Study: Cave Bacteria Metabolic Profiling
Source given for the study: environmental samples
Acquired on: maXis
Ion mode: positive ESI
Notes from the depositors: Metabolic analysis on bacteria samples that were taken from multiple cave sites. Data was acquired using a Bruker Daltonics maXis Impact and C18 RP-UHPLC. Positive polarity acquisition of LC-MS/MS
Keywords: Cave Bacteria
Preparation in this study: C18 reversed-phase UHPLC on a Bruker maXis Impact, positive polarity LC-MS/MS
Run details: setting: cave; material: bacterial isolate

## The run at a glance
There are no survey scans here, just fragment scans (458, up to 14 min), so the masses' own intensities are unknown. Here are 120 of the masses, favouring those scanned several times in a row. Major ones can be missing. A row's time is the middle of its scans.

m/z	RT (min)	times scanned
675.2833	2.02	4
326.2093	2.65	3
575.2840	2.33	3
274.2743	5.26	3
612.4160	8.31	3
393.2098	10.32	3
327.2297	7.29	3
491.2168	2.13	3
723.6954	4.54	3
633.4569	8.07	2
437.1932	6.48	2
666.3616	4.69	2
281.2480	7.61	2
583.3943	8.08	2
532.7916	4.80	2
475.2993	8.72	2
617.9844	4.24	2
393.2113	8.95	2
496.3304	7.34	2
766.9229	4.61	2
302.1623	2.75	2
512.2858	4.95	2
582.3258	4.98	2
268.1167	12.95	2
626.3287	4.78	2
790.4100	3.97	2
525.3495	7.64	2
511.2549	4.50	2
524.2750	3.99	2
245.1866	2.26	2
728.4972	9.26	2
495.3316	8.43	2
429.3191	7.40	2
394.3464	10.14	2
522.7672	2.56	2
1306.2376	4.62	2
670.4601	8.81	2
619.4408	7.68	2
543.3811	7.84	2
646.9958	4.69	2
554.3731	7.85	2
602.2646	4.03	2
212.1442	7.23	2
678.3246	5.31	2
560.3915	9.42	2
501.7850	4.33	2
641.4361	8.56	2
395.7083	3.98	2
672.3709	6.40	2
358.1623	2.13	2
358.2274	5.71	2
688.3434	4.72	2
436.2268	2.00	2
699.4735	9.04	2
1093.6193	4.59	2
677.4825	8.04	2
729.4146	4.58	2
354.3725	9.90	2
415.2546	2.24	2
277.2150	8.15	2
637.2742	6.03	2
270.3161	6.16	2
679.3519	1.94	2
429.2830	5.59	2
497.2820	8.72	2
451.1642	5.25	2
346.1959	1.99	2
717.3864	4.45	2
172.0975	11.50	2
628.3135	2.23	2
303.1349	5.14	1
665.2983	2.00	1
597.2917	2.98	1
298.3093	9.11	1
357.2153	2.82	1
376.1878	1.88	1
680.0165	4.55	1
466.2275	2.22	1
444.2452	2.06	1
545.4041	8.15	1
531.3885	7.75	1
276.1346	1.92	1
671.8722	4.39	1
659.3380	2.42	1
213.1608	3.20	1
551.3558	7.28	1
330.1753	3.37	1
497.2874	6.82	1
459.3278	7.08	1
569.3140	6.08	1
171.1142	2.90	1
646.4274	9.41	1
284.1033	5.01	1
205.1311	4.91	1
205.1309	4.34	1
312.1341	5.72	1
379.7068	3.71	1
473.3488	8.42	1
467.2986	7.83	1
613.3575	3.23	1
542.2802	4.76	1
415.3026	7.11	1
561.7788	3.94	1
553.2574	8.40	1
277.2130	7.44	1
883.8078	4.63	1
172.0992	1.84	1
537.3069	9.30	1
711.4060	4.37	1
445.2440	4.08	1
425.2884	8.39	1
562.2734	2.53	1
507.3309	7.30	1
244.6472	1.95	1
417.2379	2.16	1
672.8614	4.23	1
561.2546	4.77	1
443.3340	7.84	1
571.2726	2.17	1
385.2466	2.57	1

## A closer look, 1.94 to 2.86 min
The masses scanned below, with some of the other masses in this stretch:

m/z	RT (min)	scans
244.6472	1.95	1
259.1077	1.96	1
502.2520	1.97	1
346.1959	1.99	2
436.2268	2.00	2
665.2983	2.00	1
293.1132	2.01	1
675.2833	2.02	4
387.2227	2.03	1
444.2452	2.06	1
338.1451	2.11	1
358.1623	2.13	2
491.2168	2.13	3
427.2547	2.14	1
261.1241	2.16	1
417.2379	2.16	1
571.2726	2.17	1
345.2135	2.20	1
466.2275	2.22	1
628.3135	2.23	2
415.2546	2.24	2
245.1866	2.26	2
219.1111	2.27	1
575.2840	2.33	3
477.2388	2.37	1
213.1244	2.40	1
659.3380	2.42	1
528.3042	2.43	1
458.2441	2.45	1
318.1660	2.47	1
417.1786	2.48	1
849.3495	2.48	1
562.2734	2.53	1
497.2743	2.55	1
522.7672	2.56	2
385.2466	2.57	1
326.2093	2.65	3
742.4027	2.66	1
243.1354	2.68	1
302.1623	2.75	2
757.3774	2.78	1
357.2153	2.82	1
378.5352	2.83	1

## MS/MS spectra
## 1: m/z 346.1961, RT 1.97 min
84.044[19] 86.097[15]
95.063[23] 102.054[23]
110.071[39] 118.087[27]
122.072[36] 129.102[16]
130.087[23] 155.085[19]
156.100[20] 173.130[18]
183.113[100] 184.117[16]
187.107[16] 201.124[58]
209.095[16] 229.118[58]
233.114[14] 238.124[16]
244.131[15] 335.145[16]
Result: Likely formula C15H27N3O6 ([M+H]+, ion C15H28N3O6+). A better scan would help confirm this.
Assigned peaks: 244.131 C10H18N3O4+; 233.114 C9H17N2O5+; 229.118 C10H17N2O4+; 201.124 C9H17N2O3+; 187.107 C8H15N2O3+; 183.113 C9H15N2O2+; 173.130 C8H17N2O2+; 156.100 C8H14NO2+; 155.085 C12H11+; 130.087 C6H12NO2+; 129.102 C6H13N2O+; 122.072 C6H8N3+; 118.087 C5H12NO2+; 110.071 C5H8N3+; 102.054 C4H8NO2+; 86.097 C5H12N+; 84.044 C4H6NO+
Structure candidates for C15H27N3O6 [M+H]+, most likely first: Glu-Val-Val, CC(C)C(NC(=O)C(NC(=O)C(N)CCC(=O)O)C(C)C)C(=O)O 0.30; other 0.70

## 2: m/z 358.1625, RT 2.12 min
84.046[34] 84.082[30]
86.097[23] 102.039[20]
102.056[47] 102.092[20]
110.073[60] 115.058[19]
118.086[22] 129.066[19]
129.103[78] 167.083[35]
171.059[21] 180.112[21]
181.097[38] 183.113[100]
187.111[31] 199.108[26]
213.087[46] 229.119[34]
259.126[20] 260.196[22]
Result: Likely formula C15H25N3O8 ([M+H-H2O]+, ion C15H24N3O7+). A better scan would help confirm this.
Assigned peaks: 259.126 C11H19N2O5+ loss of C4H5NO2; 229.119 C10H17N2O4+; 213.087 C9H13N2O4+; 199.108 C9H15N2O3+; 187.111 C13H15O+; 183.113 C9H15N2O2+; 181.097 C9H13N2O2+; 180.112 C9H14N3O+; 167.083 C8H11N2O2+; 129.103 C6H13N2O+; 129.066 C5H9N2O2+; 118.086 C5H12NO2+; 102.092 C5H12NO+; 102.056 C4H8NO2+; 86.097 C5H12N+; 84.082 C5H10N+; 84.046 C4H6NO+

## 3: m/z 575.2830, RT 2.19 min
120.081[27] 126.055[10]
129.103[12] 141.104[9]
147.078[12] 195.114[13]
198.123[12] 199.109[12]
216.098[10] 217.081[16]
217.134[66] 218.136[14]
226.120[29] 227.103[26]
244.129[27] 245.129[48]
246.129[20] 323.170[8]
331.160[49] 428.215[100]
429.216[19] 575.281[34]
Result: [M+H]+ of C27H38N6O8; probably NC(=O)CCC(NC(=O)C1CCCN1C(=O)C1CCCN1C(=O)C(N)Cc1ccccc1)C(=O)NC(CO)C(=O)O or a near isomer.
Assigned peaks: 575.281 precursor; 246.129 C18H16N+; 245.129 C14H17N2O2+; 244.129 C10H18N3O4+; 226.120 C10H16N3O3+; 217.134 C13H17N2O+; 216.098 C8H14N3O4+; 199.109 C9H15N2O3+; 198.123 C9H16N3O2+; 195.114 C10H15N2O2+; 147.078 C5H11N2O3+; 129.103 C6H13N2O+; 126.055 C6H8NO2+; 120.081 C8H10N+

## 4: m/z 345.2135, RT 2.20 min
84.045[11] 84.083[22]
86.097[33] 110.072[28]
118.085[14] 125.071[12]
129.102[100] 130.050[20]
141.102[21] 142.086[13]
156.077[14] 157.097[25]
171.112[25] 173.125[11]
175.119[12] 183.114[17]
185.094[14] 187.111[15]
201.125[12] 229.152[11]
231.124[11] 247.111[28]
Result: Candidate ion formulas, none certain: C15H29N4O5+ 0.08. By mass alone: 118.085 C5H12NO2+, 86.097 C5H12N+. Commonly read as 86.097 (leucine or isoleucine immonium), though other structures fit.

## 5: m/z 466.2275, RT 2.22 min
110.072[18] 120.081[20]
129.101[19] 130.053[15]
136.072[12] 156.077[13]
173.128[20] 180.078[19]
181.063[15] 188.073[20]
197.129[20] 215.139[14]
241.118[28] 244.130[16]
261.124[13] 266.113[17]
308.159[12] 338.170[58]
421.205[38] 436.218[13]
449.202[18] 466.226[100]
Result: Mass differences fit NH3 to 449.202, CH2O to 436.218, CH3NO to 421.205.

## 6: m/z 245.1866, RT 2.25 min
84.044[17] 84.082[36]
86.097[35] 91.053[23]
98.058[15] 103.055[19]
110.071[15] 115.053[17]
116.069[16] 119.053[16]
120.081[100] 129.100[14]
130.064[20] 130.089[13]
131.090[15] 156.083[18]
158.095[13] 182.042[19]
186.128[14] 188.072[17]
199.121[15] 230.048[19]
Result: Likely formula C12H24N2O3 ([M+H]+, ion C12H25N2O3+). Likely class: Carboxylic acids and derivatives. A better scan would help confirm this.
Assigned peaks: 130.064 C9H8N+; 120.081 C8H10N+; 116.069 C5H10NO2+; 115.053 C9H7+; 103.055 C8H7+; 91.053 C7H7+; 86.097 C5H12N+; 84.082 C5H10N+; 84.044 C4H6NO+

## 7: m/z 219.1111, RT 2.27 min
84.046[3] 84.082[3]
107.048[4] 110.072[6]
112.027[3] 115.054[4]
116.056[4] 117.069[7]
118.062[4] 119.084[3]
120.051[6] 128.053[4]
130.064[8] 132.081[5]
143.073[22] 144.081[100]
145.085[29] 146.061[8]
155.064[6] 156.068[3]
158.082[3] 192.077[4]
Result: Likely formula C12H14N2O2 ([M+H]+, ion C12H15N2O2+). A better scan would help confirm this.
Assigned peaks: 146.061 C9H8NO+ loss of C3H7NO; 144.081 C10H10N+ loss of C2H5NO2; 132.081 C9H10N+ loss of C3H5NO2; 130.064 C9H8N+ loss of C3H7NO2; 117.069 C9H9+

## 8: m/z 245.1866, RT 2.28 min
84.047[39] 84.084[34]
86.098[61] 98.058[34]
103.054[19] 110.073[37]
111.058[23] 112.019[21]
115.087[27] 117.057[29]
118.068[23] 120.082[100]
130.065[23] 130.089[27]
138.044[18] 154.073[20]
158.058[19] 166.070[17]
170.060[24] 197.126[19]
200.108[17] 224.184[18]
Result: Tentative composition C12H25N2O3+. A better scan would help confirm this.

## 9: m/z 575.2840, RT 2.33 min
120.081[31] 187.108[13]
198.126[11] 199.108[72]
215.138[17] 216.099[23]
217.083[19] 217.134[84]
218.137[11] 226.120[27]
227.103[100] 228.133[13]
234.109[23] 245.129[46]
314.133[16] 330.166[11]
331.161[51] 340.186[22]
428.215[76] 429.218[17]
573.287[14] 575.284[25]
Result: [M+H]+ of C27H38N6O8; probably NC(=O)CCC(NC(=O)C1CCCN1C(=O)C1CCCN1C(=O)C(N)Cc1ccccc1)C(=O)NC(CO)C(=O)O or a near isomer. Likely class: Polypeptides.
Assigned peaks: 575.284 precursor; 245.129 C14H17N2O2+; 234.109 C8H16N3O5+; 226.120 C10H16N3O3+; 217.134 C13H17N2O+; 216.099 C8H14N3O4+; 215.138 C10H19N2O3+; 199.108 C9H15N2O3+; 187.108 C8H15N2O3+; 120.081 C8H10N+

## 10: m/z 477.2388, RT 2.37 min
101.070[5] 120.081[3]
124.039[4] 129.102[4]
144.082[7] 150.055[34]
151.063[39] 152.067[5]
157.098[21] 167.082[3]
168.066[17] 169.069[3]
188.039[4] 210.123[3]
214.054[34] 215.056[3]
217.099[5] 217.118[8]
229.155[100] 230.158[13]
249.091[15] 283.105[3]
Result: Likely formula C20H36N4O7S ([M+H]+, ion C20H37N4O7S+). Likely class: Polypeptides.
Assigned peaks: 229.155 C11H21N2O3+; 217.118 C9H17N2O4+; 214.054 C9H12NO3S+; 168.066 C8H10NO3+; 157.098 C7H13N2O2+; 150.055 C8H8NO2+; 144.082 C10H10N+; 129.102 C6H13N2O+; 124.039 C6H6NO2+; 101.070 C4H9N2O+
Structure candidates for C20H36N4O7S [M+H]+, most likely first: CCC(C)C(NC(=O)C1CCCN1C(=O)C(CCS(C)=O)NC(=O)C(N)C(C)O)C(=O)O (in silico) 0.08; CC(C)CC(NC(=O)C1CCCN1C(=O)C(CCS(C)=O)NC(=O)C(N)C(C)O)C(=O)O (in silico) 0.03; other 0.89

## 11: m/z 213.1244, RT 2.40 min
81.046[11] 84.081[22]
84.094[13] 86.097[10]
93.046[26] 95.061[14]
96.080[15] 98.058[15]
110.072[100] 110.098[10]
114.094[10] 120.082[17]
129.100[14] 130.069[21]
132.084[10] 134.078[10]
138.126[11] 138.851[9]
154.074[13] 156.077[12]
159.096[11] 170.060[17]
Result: Tentative composition C10H17N2O3+. Possibly formed in the source.
Assigned peaks: 138.126 C9H16N+ loss of CHNO3; 120.082 C8H10N+ loss of C2H7NO3; 96.080 C6H10N+; 95.061 C5H7N2+; 93.046 C5H5N2+; 86.097 C5H12N+; 84.081 C5H10N+; 81.046 C4H5N2+

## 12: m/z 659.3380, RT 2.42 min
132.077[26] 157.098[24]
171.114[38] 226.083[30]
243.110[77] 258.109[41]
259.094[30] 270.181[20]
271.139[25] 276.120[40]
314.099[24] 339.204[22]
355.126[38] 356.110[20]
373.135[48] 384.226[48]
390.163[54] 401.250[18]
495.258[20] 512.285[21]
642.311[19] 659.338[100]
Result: Likely formula C27H46N8O11 ([M+H]+, ion C27H47N8O11+).
Assigned peaks: 659.338 precursor; 642.311 C27H44N7O11+ loss of NH3; 270.181 C13H24N3O3+; 171.114 C8H15N2O2+; 157.098 C7H13N2O2+; 132.077 C4H10N3O2+
Structure candidates for C27H46N8O11 [M+H]+, most likely first: CCC(C)C(N)C(=O)NCC(=O)NC(C(=O)NC(CC(N)=O)C(=O)NC(CCC(N)=O)C(=O)NC(CCC(=O)O)C(=O)O)C(C)C (in silico) 0.16; other 0.84

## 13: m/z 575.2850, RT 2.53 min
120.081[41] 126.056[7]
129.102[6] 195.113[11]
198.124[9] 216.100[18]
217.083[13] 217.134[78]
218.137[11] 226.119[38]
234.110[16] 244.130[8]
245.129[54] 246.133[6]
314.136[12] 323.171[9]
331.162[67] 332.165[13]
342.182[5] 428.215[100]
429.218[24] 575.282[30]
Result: [M+H]+ of C27H38N6O8; probably NC(=O)CCC(NC(=O)C1CCCN1C(=O)C1CCCN1C(=O)C(N)Cc1ccccc1)C(=O)NC(CO)C(=O)O or a near isomer. Likely class: Polypeptides.
Assigned peaks: 575.282 precursor; 245.129 C14H17N2O2+; 244.130 C10H18N3O4+; 226.119 C10H16N3O3+; 217.134 C13H17N2O+; 198.124 C9H16N3O2+; 195.113 C10H15N2O2+; 129.102 C6H13N2O+; 126.056 C6H8NO2+; 120.081 C8H10N+

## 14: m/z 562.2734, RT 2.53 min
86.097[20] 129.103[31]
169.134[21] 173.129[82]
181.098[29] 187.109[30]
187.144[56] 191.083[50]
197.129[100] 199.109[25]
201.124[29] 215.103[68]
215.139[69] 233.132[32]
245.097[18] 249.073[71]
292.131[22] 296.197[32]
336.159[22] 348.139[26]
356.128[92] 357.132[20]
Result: Likely formula C23H39N5O11 ([M+H]+, ion C23H40N5O11+). A better scan would help confirm this.
Assigned peaks: 356.128 C11H22N3O10+; 296.197 C15H26N3O3+; 233.132 C18H17+; 215.139 C10H19N2O3+; 215.103 C9H15N2O4+; 201.124 C9H17N2O3+; 199.109 C9H15N2O3+; 197.129 C10H17N2O2+; 191.083 C10H11N2O2+; 187.144 C9H19N2O2+; 187.109 C8H15N2O3+; 181.098 C9H13N2O2+; 173.129 C8H17N2O2+; 169.134 C9H17N2O+; 129.103 C6H13N2O+; 86.097 C5H12N+

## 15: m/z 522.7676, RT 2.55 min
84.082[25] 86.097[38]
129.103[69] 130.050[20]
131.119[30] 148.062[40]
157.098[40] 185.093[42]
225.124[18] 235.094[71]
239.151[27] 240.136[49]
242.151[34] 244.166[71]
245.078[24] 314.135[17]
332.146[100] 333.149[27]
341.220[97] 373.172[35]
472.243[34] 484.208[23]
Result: By mass alone: 86.097 C5H12N+, 84.082 C5H10N+. Commonly read as 86.097 (leucine or isoleucine immonium), 84.082 (lysine or pipecolate immonium), though other structures fit.

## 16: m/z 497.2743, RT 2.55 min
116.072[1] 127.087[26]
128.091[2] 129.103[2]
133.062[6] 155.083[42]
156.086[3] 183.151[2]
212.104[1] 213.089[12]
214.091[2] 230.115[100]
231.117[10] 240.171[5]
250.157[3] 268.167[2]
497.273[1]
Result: Tentatively CCC(C)C(NC(=O)C1CCCN1C(=O)CN)C(=O)N1CCCC1C(=O)NC(CC(N)=O)C(=O)O or a related isomer (C22H36N6O7, [M+H]+). Likely class: Polypeptides.
Assigned peaks: 497.273 precursor; 240.171 C12H22N3O2+; 155.083 C7H11N2O2+; 133.062 C4H9N2O3+; 127.087 C6H11N2O+

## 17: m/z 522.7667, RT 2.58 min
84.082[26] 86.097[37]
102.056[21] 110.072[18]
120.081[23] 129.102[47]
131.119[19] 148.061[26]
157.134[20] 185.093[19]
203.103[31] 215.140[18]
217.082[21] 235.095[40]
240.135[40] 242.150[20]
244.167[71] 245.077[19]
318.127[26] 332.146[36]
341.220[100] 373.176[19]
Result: By mass alone: 102.056 C4H8NO2+, 86.097 C5H12N+, 84.082 C5H10N+. Commonly read as 86.097 (leucine or isoleucine immonium), 84.082 (lysine or pipecolate immonium), though other structures fit.

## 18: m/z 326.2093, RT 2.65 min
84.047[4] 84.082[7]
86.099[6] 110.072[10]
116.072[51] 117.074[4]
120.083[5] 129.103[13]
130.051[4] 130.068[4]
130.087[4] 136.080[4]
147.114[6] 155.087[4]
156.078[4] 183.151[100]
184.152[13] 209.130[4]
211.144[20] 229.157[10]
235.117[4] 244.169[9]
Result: Likely formula C16H27N3O4 ([M+H]+, ion C16H28N3O4+).
Assigned peaks: 229.157 C11H21N2O3+ loss of C5H7NO; 211.144 C11H19N2O2+; 209.130 C11H17N2O2+; 183.151 C10H19N2O+; 155.087 C12H11+; 147.114 C6H15N2O2+; 130.051 C5H8NO3+; 129.103 C6H13N2O+; 116.072 C5H10NO2+; 110.072 C5H8N3+; 84.082 C5H10N+

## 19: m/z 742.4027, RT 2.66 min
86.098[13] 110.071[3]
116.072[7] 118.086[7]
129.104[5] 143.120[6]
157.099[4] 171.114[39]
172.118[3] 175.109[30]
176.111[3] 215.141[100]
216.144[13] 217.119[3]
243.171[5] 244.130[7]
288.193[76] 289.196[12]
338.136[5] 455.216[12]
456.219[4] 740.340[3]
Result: By mass alone: 118.086 C5H12NO2+, 116.072 C5H10NO2+, 86.098 C5H12N+.

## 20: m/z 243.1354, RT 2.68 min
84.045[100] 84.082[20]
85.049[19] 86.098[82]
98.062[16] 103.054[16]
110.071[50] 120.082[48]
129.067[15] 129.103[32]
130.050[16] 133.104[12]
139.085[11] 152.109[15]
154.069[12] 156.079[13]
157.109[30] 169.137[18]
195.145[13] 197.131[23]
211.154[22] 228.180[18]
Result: Likely formula C11H18N2O4 ([M+H]+, ion C11H19N2O4+). A better scan would help confirm this.
Assigned peaks: 197.131 C10H17N2O2+ loss of CH2O2; 139.085 C7H11N2O+; 130.050 C5H8NO3+; 129.103 C6H13N2O+; 129.067 C5H9N2O2+; 120.082 C8H10N+; 103.054 C8H7+; 86.098 C5H12N+; 84.082 C5H10N+; 84.045 C4H6NO+

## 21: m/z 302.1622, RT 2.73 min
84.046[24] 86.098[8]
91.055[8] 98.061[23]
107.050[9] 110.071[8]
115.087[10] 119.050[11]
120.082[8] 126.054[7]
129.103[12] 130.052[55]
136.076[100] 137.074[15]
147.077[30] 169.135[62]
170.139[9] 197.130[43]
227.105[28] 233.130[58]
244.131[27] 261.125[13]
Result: By mass alone: 115.087 C5H11N2O+, 86.098 C5H12N+, 84.046 C4H6NO+. Commonly read as 84.046 (glutamate or glutamine fragment), though other structures fit.

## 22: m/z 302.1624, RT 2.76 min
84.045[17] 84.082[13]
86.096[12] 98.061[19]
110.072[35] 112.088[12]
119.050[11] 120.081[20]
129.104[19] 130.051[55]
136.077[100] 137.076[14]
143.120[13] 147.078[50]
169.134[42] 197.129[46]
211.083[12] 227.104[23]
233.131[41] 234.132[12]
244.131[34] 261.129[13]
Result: By mass alone: 86.096 C5H12N+, 84.082 C5H10N+, 84.045 C4H6NO+. Commonly read as 84.045 (glutamate or glutamine fragment), though other structures fit.

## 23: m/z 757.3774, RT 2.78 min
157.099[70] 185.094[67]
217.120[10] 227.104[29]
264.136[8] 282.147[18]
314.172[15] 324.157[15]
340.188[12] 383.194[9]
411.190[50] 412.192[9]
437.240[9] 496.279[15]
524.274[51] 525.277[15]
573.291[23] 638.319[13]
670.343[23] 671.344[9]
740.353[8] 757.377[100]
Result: Likely formula C32H52N8O13 ([M+H]+, ion C32H53N8O13+).
Assigned peaks: 757.377 precursor; 740.353 C32H50N7O13+ loss of NH3; 670.343 C29H48N7O11+ loss of C3H5NO2; 185.094 C8H13N2O3+; 157.099 C7H13N2O2+

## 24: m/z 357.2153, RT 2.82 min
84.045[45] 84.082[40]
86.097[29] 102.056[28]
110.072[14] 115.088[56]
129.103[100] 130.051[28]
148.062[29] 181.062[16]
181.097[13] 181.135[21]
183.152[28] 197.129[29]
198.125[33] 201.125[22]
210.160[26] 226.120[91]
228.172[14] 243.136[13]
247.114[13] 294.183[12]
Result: Likely formula C16H28N4O5 ([M+H]+, ion C16H29N4O5+). A better scan would help confirm this.
Assigned peaks: 294.183 C15H24N3O3+ loss of CH5NO2; 243.136 C11H19N2O4+; 228.172 C11H22N3O2+; 226.120 C10H16N3O3+; 210.160 C11H20N3O+; 201.125 C9H17N2O3+; 198.125 C9H16N3O2+; 197.129 C10H17N2O2+; 181.135 C10H17N2O+; 181.097 C9H13N2O2+; 181.062 C8H9N2O3+; 148.062 C5H10NO4+; 130.051 C5H8NO3+; 129.103 C6H13N2O+; 115.088 C5H11N2O+; 110.072 C5H8N3+; 102.056 C4H8NO2+; 86.097 C5H12N+; 84.082 C5H10N+; 84.045 C4H6NO+
Structure candidates for C16H28N4O5 [M+H]+, most likely first: Pro-Gln-Ile, CCC(C)C(NC(=O)C(CCC(N)=O)NC(=O)C1CCCN1)C(=O)O 0.14; other 0.86

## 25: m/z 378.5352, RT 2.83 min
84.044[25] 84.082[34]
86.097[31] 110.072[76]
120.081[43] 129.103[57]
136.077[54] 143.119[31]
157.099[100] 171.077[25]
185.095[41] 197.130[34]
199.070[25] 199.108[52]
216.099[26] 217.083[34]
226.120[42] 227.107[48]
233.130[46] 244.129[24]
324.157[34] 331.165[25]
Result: By mass alone: 86.097 C5H12N+, 84.082 C5H10N+. Commonly read as 86.097 (leucine or isoleucine immonium), 84.082 (lysine or pipecolate immonium), though other structures fit.

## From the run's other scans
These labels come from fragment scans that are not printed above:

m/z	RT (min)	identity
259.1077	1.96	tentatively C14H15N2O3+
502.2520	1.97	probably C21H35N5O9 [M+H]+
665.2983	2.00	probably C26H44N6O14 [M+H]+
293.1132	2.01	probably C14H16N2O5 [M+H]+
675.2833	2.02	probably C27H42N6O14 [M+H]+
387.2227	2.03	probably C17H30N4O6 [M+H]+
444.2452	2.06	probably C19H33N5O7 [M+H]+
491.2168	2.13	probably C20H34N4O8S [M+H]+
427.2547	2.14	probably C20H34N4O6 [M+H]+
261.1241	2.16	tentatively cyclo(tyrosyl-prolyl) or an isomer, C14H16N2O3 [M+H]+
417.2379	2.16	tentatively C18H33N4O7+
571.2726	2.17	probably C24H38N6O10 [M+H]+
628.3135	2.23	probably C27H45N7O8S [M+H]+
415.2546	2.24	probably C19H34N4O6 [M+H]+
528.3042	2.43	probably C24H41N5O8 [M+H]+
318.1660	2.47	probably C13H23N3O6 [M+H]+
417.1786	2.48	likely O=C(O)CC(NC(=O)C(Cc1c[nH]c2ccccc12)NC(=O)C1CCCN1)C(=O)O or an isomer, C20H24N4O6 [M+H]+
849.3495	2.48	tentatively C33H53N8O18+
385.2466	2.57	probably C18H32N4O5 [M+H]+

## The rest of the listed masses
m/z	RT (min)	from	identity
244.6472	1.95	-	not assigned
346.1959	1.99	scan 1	probably C15H27N3O6 [M+H]+
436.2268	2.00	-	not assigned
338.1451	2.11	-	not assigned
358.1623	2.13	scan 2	probably C15H25N3O8 [M+H-H2O]+
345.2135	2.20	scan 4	not assigned
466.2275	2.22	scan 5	not assigned
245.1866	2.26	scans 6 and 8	probably C12H24N2O3 [M+H]+
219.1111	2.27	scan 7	probably C12H14N2O2 [M+H]+
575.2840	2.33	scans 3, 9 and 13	likely NC(=O)CCC(NC(=O)C1CCCN1C(=O)C1CCCN1C(=O)C(N)Cc1ccccc1)C(=O)NC(CO)C(=O)O or an isomer, C27H38N6O8 [M+H]+
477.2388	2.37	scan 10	probably C20H36N4O7S [M+H]+
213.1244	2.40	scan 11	tentatively C10H17N2O3+
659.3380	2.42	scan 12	probably C27H46N8O11 [M+H]+
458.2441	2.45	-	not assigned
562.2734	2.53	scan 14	probably C23H39N5O11 [M+H]+
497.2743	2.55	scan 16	tentatively CCC(C)C(NC(=O)C1CCCN1C(=O)CN)C(=O)N1CCCC1C(=O)NC(CC(N)=O)C(=O)O or an isomer, C22H36N6O7 [M+H]+
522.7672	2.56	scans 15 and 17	not assigned
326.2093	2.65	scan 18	probably C16H27N3O4 [M+H]+
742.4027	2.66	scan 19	not assigned
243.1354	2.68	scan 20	probably C11H18N2O4 [M+H]+
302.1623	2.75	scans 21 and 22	not assigned
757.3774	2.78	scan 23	probably C32H52N8O13 [M+H]+
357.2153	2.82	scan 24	probably C16H28N4O5 [M+H]+
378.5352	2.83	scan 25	not assigned